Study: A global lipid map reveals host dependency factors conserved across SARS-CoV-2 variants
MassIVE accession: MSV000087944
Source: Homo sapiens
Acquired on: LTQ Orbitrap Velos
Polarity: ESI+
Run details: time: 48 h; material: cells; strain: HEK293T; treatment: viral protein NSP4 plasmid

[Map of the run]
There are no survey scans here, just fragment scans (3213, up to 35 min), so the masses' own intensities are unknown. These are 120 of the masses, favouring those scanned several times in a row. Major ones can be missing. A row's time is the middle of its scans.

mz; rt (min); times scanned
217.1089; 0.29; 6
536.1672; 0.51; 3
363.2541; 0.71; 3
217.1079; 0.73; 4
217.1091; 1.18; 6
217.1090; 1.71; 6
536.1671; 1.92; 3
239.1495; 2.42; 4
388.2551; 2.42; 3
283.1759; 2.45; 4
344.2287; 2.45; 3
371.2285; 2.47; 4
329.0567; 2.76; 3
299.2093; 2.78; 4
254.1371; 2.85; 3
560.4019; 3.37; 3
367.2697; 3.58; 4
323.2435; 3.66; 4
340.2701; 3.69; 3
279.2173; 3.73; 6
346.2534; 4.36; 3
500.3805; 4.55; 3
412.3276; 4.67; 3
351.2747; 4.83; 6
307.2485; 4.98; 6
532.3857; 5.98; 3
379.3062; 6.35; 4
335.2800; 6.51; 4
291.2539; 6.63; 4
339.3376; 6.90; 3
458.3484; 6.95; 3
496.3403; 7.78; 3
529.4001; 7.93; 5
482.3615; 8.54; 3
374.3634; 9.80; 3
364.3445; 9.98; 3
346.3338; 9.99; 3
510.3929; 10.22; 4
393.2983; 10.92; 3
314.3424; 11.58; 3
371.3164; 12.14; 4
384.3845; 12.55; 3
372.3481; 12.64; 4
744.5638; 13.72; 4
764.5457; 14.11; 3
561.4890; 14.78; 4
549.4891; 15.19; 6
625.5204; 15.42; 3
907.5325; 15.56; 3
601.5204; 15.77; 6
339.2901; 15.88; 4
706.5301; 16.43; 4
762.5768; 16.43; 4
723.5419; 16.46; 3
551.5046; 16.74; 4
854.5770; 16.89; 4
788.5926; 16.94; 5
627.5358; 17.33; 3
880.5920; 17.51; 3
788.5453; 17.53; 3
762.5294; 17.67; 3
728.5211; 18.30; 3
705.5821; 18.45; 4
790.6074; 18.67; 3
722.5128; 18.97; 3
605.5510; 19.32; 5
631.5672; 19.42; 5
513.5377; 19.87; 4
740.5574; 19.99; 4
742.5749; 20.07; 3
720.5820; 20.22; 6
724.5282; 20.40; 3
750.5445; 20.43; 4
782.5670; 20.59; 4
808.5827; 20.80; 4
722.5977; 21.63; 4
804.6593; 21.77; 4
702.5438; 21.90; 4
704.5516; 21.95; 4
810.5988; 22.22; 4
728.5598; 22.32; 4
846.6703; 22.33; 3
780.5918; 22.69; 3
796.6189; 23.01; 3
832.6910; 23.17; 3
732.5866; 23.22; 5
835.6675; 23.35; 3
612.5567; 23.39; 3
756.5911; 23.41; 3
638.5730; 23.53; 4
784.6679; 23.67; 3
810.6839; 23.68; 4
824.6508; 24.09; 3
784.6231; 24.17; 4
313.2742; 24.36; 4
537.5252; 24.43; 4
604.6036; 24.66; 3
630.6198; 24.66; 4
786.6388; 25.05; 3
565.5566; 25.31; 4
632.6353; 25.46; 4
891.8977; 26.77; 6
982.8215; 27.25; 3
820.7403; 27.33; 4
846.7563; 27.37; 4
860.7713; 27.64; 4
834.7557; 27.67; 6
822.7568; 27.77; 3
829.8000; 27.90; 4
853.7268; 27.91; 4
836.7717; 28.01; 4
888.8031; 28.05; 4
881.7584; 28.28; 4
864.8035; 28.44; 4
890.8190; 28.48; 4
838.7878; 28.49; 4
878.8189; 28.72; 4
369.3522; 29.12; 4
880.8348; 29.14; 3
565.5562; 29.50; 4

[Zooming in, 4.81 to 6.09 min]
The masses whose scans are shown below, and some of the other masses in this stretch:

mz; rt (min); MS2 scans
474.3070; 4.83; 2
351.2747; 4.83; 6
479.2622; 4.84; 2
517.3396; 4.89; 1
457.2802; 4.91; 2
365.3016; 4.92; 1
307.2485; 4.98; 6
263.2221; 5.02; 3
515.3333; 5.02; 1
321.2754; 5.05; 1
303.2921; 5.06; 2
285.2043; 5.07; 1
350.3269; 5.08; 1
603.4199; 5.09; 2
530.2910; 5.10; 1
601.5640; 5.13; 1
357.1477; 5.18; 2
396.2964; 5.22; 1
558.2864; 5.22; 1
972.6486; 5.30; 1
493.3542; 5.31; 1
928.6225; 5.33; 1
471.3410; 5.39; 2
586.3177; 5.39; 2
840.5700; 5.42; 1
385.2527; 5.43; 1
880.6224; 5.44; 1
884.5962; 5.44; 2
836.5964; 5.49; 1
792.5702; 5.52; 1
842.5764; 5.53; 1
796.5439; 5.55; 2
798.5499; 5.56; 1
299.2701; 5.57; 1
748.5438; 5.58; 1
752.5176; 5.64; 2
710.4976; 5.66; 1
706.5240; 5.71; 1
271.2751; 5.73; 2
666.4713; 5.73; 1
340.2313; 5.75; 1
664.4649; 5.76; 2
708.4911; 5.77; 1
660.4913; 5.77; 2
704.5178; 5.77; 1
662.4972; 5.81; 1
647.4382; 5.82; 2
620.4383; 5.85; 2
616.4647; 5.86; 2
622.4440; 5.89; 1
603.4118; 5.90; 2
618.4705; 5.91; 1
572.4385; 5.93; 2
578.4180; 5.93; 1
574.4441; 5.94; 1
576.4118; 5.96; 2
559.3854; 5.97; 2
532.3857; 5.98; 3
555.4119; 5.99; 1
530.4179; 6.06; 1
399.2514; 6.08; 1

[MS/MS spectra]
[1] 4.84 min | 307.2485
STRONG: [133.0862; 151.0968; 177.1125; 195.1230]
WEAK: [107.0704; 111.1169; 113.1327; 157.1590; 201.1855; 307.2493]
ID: [M+H]+ of C16H34O5, probably CCCCCCCCOCCOCCOCCOCCO.
Candidates for C16H34O5 [M+H]+, with the chance of each:
  CCCCCCCCOCCOCCOCCOCCO 82%
  not listed 18%
Annotated peaks:
  107.0704: C4H11O3+
  113.1327: C8H17+
  133.0862: C6H13O3+
  151.0968: C6H15O4+
  157.1590: C10H21O+
  177.1125: C8H17O4+
  195.1230: C8H19O5+
  201.1855: C12H25O2+
  307.2493: C16H35O5+ precursor

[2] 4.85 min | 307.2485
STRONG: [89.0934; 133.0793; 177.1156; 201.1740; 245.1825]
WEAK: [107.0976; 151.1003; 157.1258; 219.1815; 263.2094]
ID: Ion formula probably C16H35O5+. Some main peaks are unassigned, so the spectrum may be mixed.

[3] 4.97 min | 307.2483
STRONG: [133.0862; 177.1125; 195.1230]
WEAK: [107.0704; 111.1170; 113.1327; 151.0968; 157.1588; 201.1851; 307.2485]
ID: [M+H]+ of C16H34O5, probably CCCCCCCCOCCOCCOCCOCCO.
Candidates for C16H34O5 [M+H]+, with the chance of each:
  CCCCCCCCOCCOCCOCCOCCO 82%
  not listed 18%
Annotated peaks:
  107.0704: C4H11O3+
  113.1327: C8H17+
  133.0862: C6H13O3+
  151.0968: C6H15O4+
  157.1588: C10H21O+
  177.1125: C8H17O4+
  195.1230: C8H19O5+
  201.1851: C12H25O2+
  307.2485: C16H35O5+ precursor

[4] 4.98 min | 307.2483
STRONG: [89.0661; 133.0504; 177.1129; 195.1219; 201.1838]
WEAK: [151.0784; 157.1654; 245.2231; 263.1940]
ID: Ion formula probably C16H35O5+.

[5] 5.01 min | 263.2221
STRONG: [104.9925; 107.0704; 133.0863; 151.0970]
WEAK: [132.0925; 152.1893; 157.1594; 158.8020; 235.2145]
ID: Ion C14H31O4+, likely [M+H]+ of C14H30O4; structure open. Class: Organooxygen compounds.
Candidates for C14H30O4 [M+H]+, with the chance of each:
  2-[2-(2-octoxyethoxy)ethoxy]ethanol, CCCCCCCCOCCOCCOCCO 21%
  not listed 79%
Annotated peaks:
  107.0704: C4H11O3+
  151.0970: C6H15O4+
  157.1594: C10H21O+

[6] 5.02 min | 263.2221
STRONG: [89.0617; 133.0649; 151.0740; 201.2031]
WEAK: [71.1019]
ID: Ion formula C14H31O4+; adduct and structure open. This scan alone may not settle the call. Some main peaks are unassigned, so the spectrum may be mixed.

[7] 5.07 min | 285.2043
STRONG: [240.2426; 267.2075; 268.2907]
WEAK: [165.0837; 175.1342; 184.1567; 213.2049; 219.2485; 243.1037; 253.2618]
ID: Comes out with scan 5, and together they fit one molecule, C14H30O4, as [M+H]+ there and [M+Na]+ here. So this ion is probably C14H30NaO4+.

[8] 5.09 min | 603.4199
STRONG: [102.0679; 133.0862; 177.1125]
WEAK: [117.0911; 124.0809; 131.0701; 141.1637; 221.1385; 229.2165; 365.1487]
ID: Small ions: 141.1637 C10H21+, 133.0862 C6H13O3+, 117.0911 C6H13O2+.

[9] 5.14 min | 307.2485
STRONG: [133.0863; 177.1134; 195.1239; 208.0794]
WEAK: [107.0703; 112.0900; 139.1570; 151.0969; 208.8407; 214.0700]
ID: [M+H]+ of C16H34O5, probably CCCCCCCCOCCOCCOCCOCCO. Class: Organooxygen compounds.
Candidates for C16H34O5 [M+H]+, with the chance of each:
  CCCCCCCCOCCOCCOCCOCCO 79%
  not listed 21%
Annotated peaks:
  107.0703: C4H11O3+
  133.0863: C6H13O3+
  151.0969: C6H15O4+
  177.1134: C8H17O4+
  195.1239: C8H19O5+

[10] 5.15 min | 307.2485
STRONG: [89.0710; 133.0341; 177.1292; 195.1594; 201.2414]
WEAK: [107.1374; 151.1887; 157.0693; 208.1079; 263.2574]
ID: Ion formula C16H35O5+; adduct and structure open. This scan alone may not settle the call.

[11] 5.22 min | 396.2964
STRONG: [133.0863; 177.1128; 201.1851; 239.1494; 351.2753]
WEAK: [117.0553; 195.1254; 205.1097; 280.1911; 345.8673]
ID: Mass differences fit CH3NO to 351.2753. Candidate ion formulas, none certain: C19H42NO7+, score 0.80. The first would be C19H38O7 as [M+NH4]+. Assuming C19H42NO7+: fragments: 351.2753 C18H39O6+, 280.1911 C16H26NO3+, 239.1494 C10H23O6+, 201.1851 C12H25O2+, 177.1128 C8H17O4+, 133.0863 C6H13O3+, 117.0553 C5H9O3+.

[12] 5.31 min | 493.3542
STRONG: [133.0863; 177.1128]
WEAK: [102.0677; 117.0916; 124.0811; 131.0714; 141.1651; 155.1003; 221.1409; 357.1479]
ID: Small ions: 133.0863 C6H13O3+, 117.0916 C6H13O2+.

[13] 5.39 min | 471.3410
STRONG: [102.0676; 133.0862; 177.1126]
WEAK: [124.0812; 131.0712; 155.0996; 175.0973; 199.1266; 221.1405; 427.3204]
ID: Small ions: 133.0862 C6H13O3+, 131.0712 C6H11O3+.

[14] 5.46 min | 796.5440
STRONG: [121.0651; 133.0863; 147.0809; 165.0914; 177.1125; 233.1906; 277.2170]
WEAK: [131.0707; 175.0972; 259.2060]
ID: Ion C40H78NO14+, likely [M+NH4]+ of C40H74O14; structure open.
Candidates for C40H74O14 [M+NH4]+, with the chance of each:
  Triton X-100.13, CC(C)(C)CC(C)(C)c1ccc(OCCOCCOCCOCCOCCOCCOCCOCCOCCOCCOCCOCCOCCO)cc1 46%
  CCCCCCCCc1ccc(OCCOCCOCCOCCOCCOCCOCCOCCOCCOCCOCCOCCOCCO)cc1 13%
  not listed 41%
Annotated peaks:
  121.0651: C8H9O+
  131.0707: C6H11O3+
  133.0863: C6H13O3+
  147.0809: C10H11O+
  165.0914: C10H13O2+
  175.0972: C8H15O4+
  177.1125: C8H17O4+
  233.1906: C16H25O+
  259.2060: C18H27O+
  277.2170: C18H29O2+

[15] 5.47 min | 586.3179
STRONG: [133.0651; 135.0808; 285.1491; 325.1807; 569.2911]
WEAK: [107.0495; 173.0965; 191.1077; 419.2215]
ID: Tentatively CC(C)(c1ccc(O)cc1)c1ccc(OCC(O)COc2ccc(C(C)(C)c3ccc(OCC4CO4)cc3)cc2)cc1 or a related isomer (C36H40O6, [M+NH4]+).
Candidates for C36H40O6 [M+NH4]+, with the chance of each:
  CC(C)(c1ccc(O)cc1)c1ccc(OCC(O)COc2ccc(C(C)(C)c3ccc(OCC4CO4)cc3)cc2)cc1 39%
  CC1(C)c2ccc(cc2)OCC(O)COc2ccc(cc2)C(C)(C)c2ccc(cc2)OCC(O)COc2ccc1cc2 32%
  not listed 29%
Annotated peaks:
  133.0651: C9H9O+
  135.0808: C9H11O+
  173.0965: C12H13O+
  285.1491: C18H21O3+
  325.1807: C21H25O3+
  419.2215: C27H31O4+
  569.2911: C36H41O6+

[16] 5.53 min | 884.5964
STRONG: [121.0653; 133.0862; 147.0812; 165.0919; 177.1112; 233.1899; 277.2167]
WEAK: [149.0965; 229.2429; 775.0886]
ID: Ion formula probably C44H86NO16+.
Candidates for C44H82O16 [M+NH4]+, with the chance of each:
  CC(C)(C)CC(C)(C)c1ccc(OCCOCCOCCOCCOCCOCCOCCOCCOCCOCCOCCOCCOCCOCCOCCO)cc1 42%
  CCCCCCCCc1ccc(OCCOCCOCCOCCOCCOCCOCCOCCOCCOCCOCCOCCOCCOCCOCCO)cc1 12%
  not listed 46%
Annotated peaks:
  121.0653: C8H9O+
  133.0862: C6H13O3+
  147.0812: C10H11O+
  149.0965: C10H13O+
  165.0919: C10H13O2+
  233.1899: C16H25O+
  277.2167: C18H29O2+

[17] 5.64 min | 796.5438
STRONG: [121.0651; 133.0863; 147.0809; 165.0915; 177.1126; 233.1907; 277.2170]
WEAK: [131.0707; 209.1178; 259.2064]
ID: Ion C40H78NO14+, likely [M+NH4]+ of C40H74O14; structure open.
Candidates for C40H74O14 [M+NH4]+, with the chance of each:
  Triton X-100.13, CC(C)(C)CC(C)(C)c1ccc(OCCOCCOCCOCCOCCOCCOCCOCCOCCOCCOCCOCCOCCO)cc1 46%
  CCCCCCCCc1ccc(OCCOCCOCCOCCOCCOCCOCCOCCOCCOCCOCCOCCOCCO)cc1 13%
  not listed 41%
Annotated peaks:
  121.0651: C8H9O+
  131.0707: C6H11O3+
  133.0863: C6H13O3+
  147.0809: C10H11O+
  165.0915: C10H13O2+
  177.1126: C8H17O4+
  209.1178: C12H17O3+
  233.1907: C16H25O+
  259.2064: C18H27O+
  277.2170: C18H29O2+

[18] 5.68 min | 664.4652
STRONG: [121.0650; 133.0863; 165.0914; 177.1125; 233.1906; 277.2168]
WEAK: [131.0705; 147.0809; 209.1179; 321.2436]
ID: Ion C34H66NO11+, likely [M+NH4]+ of C34H62O11; structure open.
Candidates for C34H62O11 [M+NH4]+, with the chance of each:
  Oxtoxynol-10, CC(C)(C)CC(C)(C)c1ccc(OCCOCCOCCOCCOCCOCCOCCOCCOCCOCCO)cc1 47%
  CCCCCCCCc1ccc(OCCOCCOCCOCCOCCOCCOCCOCCOCCOCCO)cc1 9%
  CCCCCC(C)(C)c1ccc(OCCOCCOCCOCCOCCOCCOCCOCCOCCOCCO)cc1 3%
  not listed 41%
Annotated peaks:
  121.0650: C8H9O+
  131.0705: C6H11O3+
  133.0863: C6H13O3+
  147.0809: C10H11O+
  165.0914: C10H13O2+
  177.1125: C8H17O4+
  209.1179: C12H17O3+
  233.1906: C16H25O+
  277.2168: C18H29O2+
  321.2436: C20H33O3+

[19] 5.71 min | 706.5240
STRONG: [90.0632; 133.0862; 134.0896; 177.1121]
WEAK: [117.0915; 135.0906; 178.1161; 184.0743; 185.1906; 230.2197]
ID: Ion formula probably C34H74NO13+. The selected precursor is its M+2 isotope peak.

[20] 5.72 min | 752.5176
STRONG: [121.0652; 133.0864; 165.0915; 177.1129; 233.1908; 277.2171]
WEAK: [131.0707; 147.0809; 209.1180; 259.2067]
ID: Tentatively CC(C)(C)CC(C)(C)c1ccc(OCCOCCOCCOCCOCCOCCOCCOCCOCCOCCOCCOCCO)cc1 or a related isomer (C38H70O13, [M+NH4]+).
Candidates for C38H70O13 [M+NH4]+, with the chance of each:
  CC(C)(C)CC(C)(C)c1ccc(OCCOCCOCCOCCOCCOCCOCCOCCOCCOCCOCCOCCO)cc1 42%
  CCCCCCCCc1ccc(OCCOCCOCCOCCOCCOCCOCCOCCOCCOCCOCCOCCO)cc1 17%
  not listed 41%
Annotated peaks:
  121.0652: C8H9O+
  131.0707: C6H11O3+
  133.0864: C6H13O3+
  147.0809: C10H11O+
  165.0915: C10H13O2+
  177.1129: C8H17O4+
  209.1180: C12H17O3+
  233.1908: C16H25O+
  259.2067: C18H27O+
  277.2171: C18H29O2+

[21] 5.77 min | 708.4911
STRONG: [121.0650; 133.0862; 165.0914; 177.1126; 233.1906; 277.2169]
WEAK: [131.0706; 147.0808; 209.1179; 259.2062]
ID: Ion C36H70NO12+, likely [M+NH4]+ of C36H66O12; structure open.
Candidates for C36H66O12 [M+NH4]+, with the chance of each:
  Octoxynol-11, CC(C)(C)CC(C)(C)c1ccc(OCCOCCOCCOCCOCCOCCOCCOCCOCCOCCOCCO)cc1 44%
  CCCCCCCCc1ccc(OCCOCCOCCOCCOCCOCCOCCOCCOCCOCCOCCO)cc1 20%
  not listed 36%
Annotated peaks:
  121.0650: C8H9O+
  131.0706: C6H11O3+
  133.0862: C6H13O3+
  147.0808: C10H11O+
  165.0914: C10H13O2+
  177.1126: C8H17O4+
  209.1179: C12H17O3+
  233.1906: C16H25O+
  259.2062: C18H27O+
  277.2169: C18H29O2+

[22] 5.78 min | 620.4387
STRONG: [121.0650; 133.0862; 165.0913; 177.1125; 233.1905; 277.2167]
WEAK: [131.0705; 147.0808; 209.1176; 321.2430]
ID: Ion C32H62NO10+, likely [M+NH4]+ of C32H58O10; structure open.
Candidates for C32H58O10 [M+NH4]+, with the chance of each:
  Igepal CA, CC(C)(C)CC(C)(C)c1ccc(OCCOCCOCCOCCOCCOCCOCCOCCOCCO)cc1 44%
  CCCCCCCCc1ccc(OCCOCCOCCOCCOCCOCCOCCOCCOCCO)cc1 14%
  not listed 42%
Annotated peaks:
  121.0650: C8H9O+
  131.0705: C6H11O3+
  133.0862: C6H13O3+
  147.0808: C10H11O+
  165.0913: C10H13O2+
  177.1125: C8H17O4+
  209.1176: C12H17O3+
  233.1905: C16H25O+
  277.2167: C18H29O2+
  321.2430: C20H33O3+

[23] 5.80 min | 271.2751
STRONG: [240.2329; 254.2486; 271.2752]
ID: Tentatively N-[3-(methylamino)propyl]dodecanamide, CCCCCCCCCCCC(=O)NCCCNC or a related isomer (C16H34N2O, [M+H]+).
Annotated peaks:
  240.2329: C15H30NO+
  254.2486: C16H32NO+
  271.2752: C16H35N2O+ precursor

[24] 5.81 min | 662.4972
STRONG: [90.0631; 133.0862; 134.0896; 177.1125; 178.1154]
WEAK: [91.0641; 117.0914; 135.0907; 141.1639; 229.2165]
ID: Tentatively CCCCCCCCCCOCCOCCOCCOCCOCCOCCOCCOCCOCCOCCOCCO or a related isomer (C32H66O12, [M+NH4]+). Class: Organooxygen compounds. The selected precursor is its M+2 isotope peak.

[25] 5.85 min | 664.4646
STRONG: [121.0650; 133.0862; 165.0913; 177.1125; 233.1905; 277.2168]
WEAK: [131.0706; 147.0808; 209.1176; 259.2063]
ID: Ion C34H66NO11+, likely [M+NH4]+ of C34H62O11; structure open. Class: Benzene and substituted derivatives.
Candidates for C34H62O11 [M+NH4]+, with the chance of each:
  Oxtoxynol-10, CC(C)(C)CC(C)(C)c1ccc(OCCOCCOCCOCCOCCOCCOCCOCCOCCOCCO)cc1 47%
  CCCCCCCCc1ccc(OCCOCCOCCOCCOCCOCCOCCOCCOCCOCCO)cc1 9%
  CCCCCC(C)(C)c1ccc(OCCOCCOCCOCCOCCOCCOCCOCCOCCOCCO)cc1 3%
  not listed 41%
Annotated peaks:
  121.0650: C8H9O+
  131.0706: C6H11O3+
  133.0862: C6H13O3+
  147.0808: C10H11O+
  165.0913: C10H13O2+
  177.1125: C8H17O4+
  209.1176: C12H17O3+
  233.1905: C16H25O+
  259.2063: C18H27O+
  277.2168: C18H29O2+

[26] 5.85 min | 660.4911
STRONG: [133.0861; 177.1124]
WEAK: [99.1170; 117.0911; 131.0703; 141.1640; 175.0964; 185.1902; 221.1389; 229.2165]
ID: Tentatively CCCCCCCCCCOCCOCCOCCOCCOCCOCCOCCOCCOCCOCCOCCO or a related isomer (C32H66O12, [M+NH4]+).
Annotated peaks:
  117.0911: C6H13O2+
  131.0703: C6H11O3+
  133.0861: C6H13O3+
  141.1640: C10H21+
  177.1124: C8H17O4+
  185.1902: C12H25O+
  229.2165: C14H29O2+

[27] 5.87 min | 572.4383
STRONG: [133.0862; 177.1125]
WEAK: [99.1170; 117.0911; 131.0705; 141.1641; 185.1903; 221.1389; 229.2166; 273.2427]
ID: Tentatively CCCCCCCCCCOCCOCCOCCOCCOCCOCCOCCOCCOCCO or a related isomer (C28H58O10, [M+NH4]+). Class: Organooxygen compounds.
Annotated peaks:
  99.1170: C7H15+
  117.0911: C6H13O2+
  133.0862: C6H13O3+
  141.1641: C10H21+
  177.1125: C8H17O4+
  185.1903: C12H25O+
  229.2166: C14H29O2+

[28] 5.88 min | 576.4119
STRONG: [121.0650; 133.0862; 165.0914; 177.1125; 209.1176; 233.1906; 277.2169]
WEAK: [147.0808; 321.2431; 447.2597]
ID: Tentatively Anapoe-X-114, CC(C)(C)CC(C)(C)c1ccc(OCCOCCOCCOCCOCCOCCOCCOCCO)cc1 (C30H54O9, [M+NH4]+).
Candidates for C30H54O9 [M+NH4]+, with the chance of each:
  Anapoe-X-114, CC(C)(C)CC(C)(C)c1ccc(OCCOCCOCCOCCOCCOCCOCCOCCO)cc1 61%
  not listed 39%
Annotated peaks:
  121.0650: C8H9O+
  133.0862: C6H13O3+
  147.0808: C10H11O+
  165.0914: C10H13O2+
  177.1125: C8H17O4+
  209.1176: C12H17O3+
  233.1906: C16H25O+
  277.2169: C18H29O2+
  447.2597: C22H39O9+

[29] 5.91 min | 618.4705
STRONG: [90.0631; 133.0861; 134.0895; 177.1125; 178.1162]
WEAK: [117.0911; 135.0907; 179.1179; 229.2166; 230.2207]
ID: Ion C30H66NO11+, likely [M+NH4]+ of C30H62O11; structure open. The selected precursor is its M+2 isotope peak.

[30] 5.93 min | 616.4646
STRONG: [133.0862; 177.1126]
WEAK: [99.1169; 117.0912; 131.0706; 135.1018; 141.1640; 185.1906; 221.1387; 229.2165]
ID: Tentatively CCCCCCCCCCOCCOCCOCCOCCOCCOCCOCCOCCOCCOCCO or a related isomer (C30H62O11, [M+NH4]+).
Annotated peaks:
  99.1169: C7H15+
  117.0912: C6H13O2+
  131.0706: C6H11O3+
  133.0862: C6H13O3+
  141.1640: C10H21+
  177.1126: C8H17O4+
  185.1906: C12H25O+
  221.1387: C10H21O5+
  229.2165: C14H29O2+

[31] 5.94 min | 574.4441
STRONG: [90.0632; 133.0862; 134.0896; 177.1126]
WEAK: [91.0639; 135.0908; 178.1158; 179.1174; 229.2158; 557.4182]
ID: Mass differences fit NH3 to 557.4182. Small ions: 133.0862 C6H13O3+.

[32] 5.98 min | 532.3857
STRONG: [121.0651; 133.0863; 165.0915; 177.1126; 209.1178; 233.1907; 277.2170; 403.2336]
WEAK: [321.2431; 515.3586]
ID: [M+NH4]+ of C28H50O8, probably CC(C)(C)CC(C)(C)c1ccc(OCCOCCOCCOCCOCCOCCOCCO)cc1.
Candidates for C28H50O8 [M+NH4]+, with the chance of each:
  CC(C)(C)CC(C)(C)c1ccc(OCCOCCOCCOCCOCCOCCOCCO)cc1 74%
  not listed 26%
Annotated peaks:
  121.0651: C8H9O+
  165.0915: C10H13O2+
  209.1178: C12H17O3+
  233.1907: C16H25O+
  277.2170: C18H29O2+
  403.2336: C20H35O8+
  515.3586: C28H51O8+

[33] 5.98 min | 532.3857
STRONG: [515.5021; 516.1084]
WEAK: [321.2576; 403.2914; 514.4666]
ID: Ion formula C28H54NO8+; adduct and structure open. This scan alone may not settle the call. Some main peaks are unassigned, so the spectrum may be mixed.

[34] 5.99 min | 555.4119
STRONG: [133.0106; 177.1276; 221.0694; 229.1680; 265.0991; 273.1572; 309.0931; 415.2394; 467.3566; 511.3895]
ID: Ion formula C28H59O10+; adduct and structure open. Another ion of the same compound would help confirm this. Some main peaks are unassigned, so the spectrum may be mixed.

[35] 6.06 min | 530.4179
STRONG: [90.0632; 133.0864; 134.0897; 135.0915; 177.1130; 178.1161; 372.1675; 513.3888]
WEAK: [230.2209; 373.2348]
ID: Ion formula probably C26H58NO9+. The selected precursor is its M+2 isotope peak.

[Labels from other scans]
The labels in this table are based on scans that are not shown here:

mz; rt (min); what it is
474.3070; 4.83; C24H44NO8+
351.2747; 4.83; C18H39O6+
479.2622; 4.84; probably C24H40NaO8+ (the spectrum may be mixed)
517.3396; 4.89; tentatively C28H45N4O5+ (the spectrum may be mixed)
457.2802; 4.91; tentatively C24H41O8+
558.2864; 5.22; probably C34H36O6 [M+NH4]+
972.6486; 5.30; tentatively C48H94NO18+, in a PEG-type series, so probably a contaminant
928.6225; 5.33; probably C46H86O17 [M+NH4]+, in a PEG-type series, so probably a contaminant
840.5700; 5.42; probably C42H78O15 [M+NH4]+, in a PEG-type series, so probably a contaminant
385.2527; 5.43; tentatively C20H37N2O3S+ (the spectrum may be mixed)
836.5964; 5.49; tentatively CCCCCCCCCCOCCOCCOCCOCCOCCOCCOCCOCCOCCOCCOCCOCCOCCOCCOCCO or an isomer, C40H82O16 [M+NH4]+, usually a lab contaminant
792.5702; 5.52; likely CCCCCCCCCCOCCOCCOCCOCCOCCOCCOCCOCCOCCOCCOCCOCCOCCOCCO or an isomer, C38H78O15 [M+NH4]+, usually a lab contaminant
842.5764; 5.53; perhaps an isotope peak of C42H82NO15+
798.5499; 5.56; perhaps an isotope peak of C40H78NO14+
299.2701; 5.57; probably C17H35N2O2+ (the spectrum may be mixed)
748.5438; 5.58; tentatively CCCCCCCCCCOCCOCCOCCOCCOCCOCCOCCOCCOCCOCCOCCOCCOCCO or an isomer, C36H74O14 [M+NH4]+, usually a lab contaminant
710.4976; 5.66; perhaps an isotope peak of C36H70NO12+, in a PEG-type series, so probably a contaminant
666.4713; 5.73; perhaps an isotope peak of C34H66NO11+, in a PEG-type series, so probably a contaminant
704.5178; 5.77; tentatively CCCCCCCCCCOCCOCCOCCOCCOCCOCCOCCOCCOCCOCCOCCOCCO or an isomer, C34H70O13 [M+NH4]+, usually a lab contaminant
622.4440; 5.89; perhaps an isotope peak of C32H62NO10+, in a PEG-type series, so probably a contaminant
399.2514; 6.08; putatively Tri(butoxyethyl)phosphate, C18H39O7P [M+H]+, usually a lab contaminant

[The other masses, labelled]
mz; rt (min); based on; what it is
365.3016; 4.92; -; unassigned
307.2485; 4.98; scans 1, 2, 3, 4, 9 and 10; likely CCCCCCCCOCCOCCOCCOCCO, C16H34O5 [M+H]+, usually a lab contaminant
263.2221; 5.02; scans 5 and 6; probably C14H30O4 [M+H]+
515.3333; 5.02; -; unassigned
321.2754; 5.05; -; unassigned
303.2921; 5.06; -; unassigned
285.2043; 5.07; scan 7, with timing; probably [M+Na]+ of the molecule that gives 263.2221 (C14H30O4)
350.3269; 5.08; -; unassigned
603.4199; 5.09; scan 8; unassigned
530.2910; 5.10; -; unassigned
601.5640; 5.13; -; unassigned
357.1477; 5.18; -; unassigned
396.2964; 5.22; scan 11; unassigned
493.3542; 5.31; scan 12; unassigned
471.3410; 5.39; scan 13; unassigned
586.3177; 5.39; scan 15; tentatively CC(C)(c1ccc(O)cc1)c1ccc(OCC(O)COc2ccc(C(C)(C)c3ccc(OCC4CO4)cc3)cc2)cc1 or an isomer, C36H40O6 [M+NH4]+, usually a lab contaminant
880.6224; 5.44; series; likely an ethoxylated polymer, one of a series with steps of C2H4O
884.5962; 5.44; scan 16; tentatively C44H86NO16+, in a PEG-type series, so probably a contaminant
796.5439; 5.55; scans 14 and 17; probably C40H74O14 [M+NH4]+, in a PEG-type series, so probably a contaminant
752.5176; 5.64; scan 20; tentatively CC(C)(C)CC(C)(C)c1ccc(OCCOCCOCCOCCOCCOCCOCCOCCOCCOCCOCCOCCO)cc1 or an isomer, C38H70O13 [M+NH4]+, usually a lab contaminant
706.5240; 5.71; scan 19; perhaps an isotope peak of C34H74NO13+, in a PEG-type series, so probably a contaminant
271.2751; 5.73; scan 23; tentatively N-[3-(methylamino)propyl]dodecanamide or an isomer, C16H34N2O [M+H]+, usually a lab contaminant
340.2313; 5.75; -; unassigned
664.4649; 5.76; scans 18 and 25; probably C34H62O11 [M+NH4]+, in a PEG-type series, so probably a contaminant
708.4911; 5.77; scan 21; probably C36H66O12 [M+NH4]+, in a PEG-type series, so probably a contaminant
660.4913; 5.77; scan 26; tentatively CCCCCCCCCCOCCOCCOCCOCCOCCOCCOCCOCCOCCOCCOCCO or an isomer, C32H66O12 [M+NH4]+, usually a lab contaminant
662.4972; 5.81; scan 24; perhaps an isotope peak of C32H70NO12+, in a PEG-type series, so probably a contaminant
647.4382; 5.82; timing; probably [M+H]+ of the molecule that gives 664.4649 (C34H62O11), in a PEG-type series, so probably a contaminant
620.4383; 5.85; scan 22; probably C32H58O10 [M+NH4]+, in a PEG-type series, so probably a contaminant
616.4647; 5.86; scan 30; tentatively CCCCCCCCCCOCCOCCOCCOCCOCCOCCOCCOCCOCCOCCO or an isomer, C30H62O11 [M+NH4]+, usually a lab contaminant
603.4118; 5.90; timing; probably [M+H]+ of the molecule that gives 620.4383 (C32H58O10), in a PEG-type series, so probably a contaminant
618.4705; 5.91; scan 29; perhaps an isotope peak of C30H66NO11+, in a PEG-type series, so probably a contaminant
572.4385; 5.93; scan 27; tentatively CCCCCCCCCCOCCOCCOCCOCCOCCOCCOCCOCCOCCO or an isomer, C28H58O10 [M+NH4]+, usually a lab contaminant
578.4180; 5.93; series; likely an ethoxylated polymer, one of a series with steps of C2H4O
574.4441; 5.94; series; likely an ethoxylated polymer, one of a series with steps of C2H4O
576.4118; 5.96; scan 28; tentatively Anapoe-X-114, C30H54O9 [M+NH4]+, usually a lab contaminant
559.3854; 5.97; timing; probably [M+H]+ of the molecule that gives 576.4118 (tentatively Anapoe-X-114), usually a lab contaminant
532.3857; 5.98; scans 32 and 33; likely CC(C)(C)CC(C)(C)c1ccc(OCCOCCOCCOCCOCCOCCOCCO)cc1, C28H50O8 [M+NH4]+, usually a lab contaminant
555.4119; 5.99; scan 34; probably C28H59O10+ (the spectrum may be mixed)
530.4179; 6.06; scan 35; perhaps an isotope peak of C26H58NO9+, in a PEG-type series, so probably a contaminant

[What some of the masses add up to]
- At 5.02 min, 2 masses probably come from one molecule, C14H30O4: 263.2221 [M+H]+ and 285.2043 [M+Na]+.
- At 5.76 min, 2 masses probably come from one molecule, C34H62O11, in a PEG-type series, so probably a contaminant: 664.4649 [M+NH4]+ and 647.4382 [M+H]+.
- At 5.85 min, 2 masses probably come from one molecule, C32H58O10, in a PEG-type series, so probably a contaminant: 620.4383 [M+NH4]+ and 603.4118 [M+H]+.
- At 5.96 min, 2 masses probably come from one molecule, tentatively Anapoe-X-114 (C30H54O9), usually a lab contaminant: 576.4118 [M+NH4]+ and 559.3854 [M+H]+.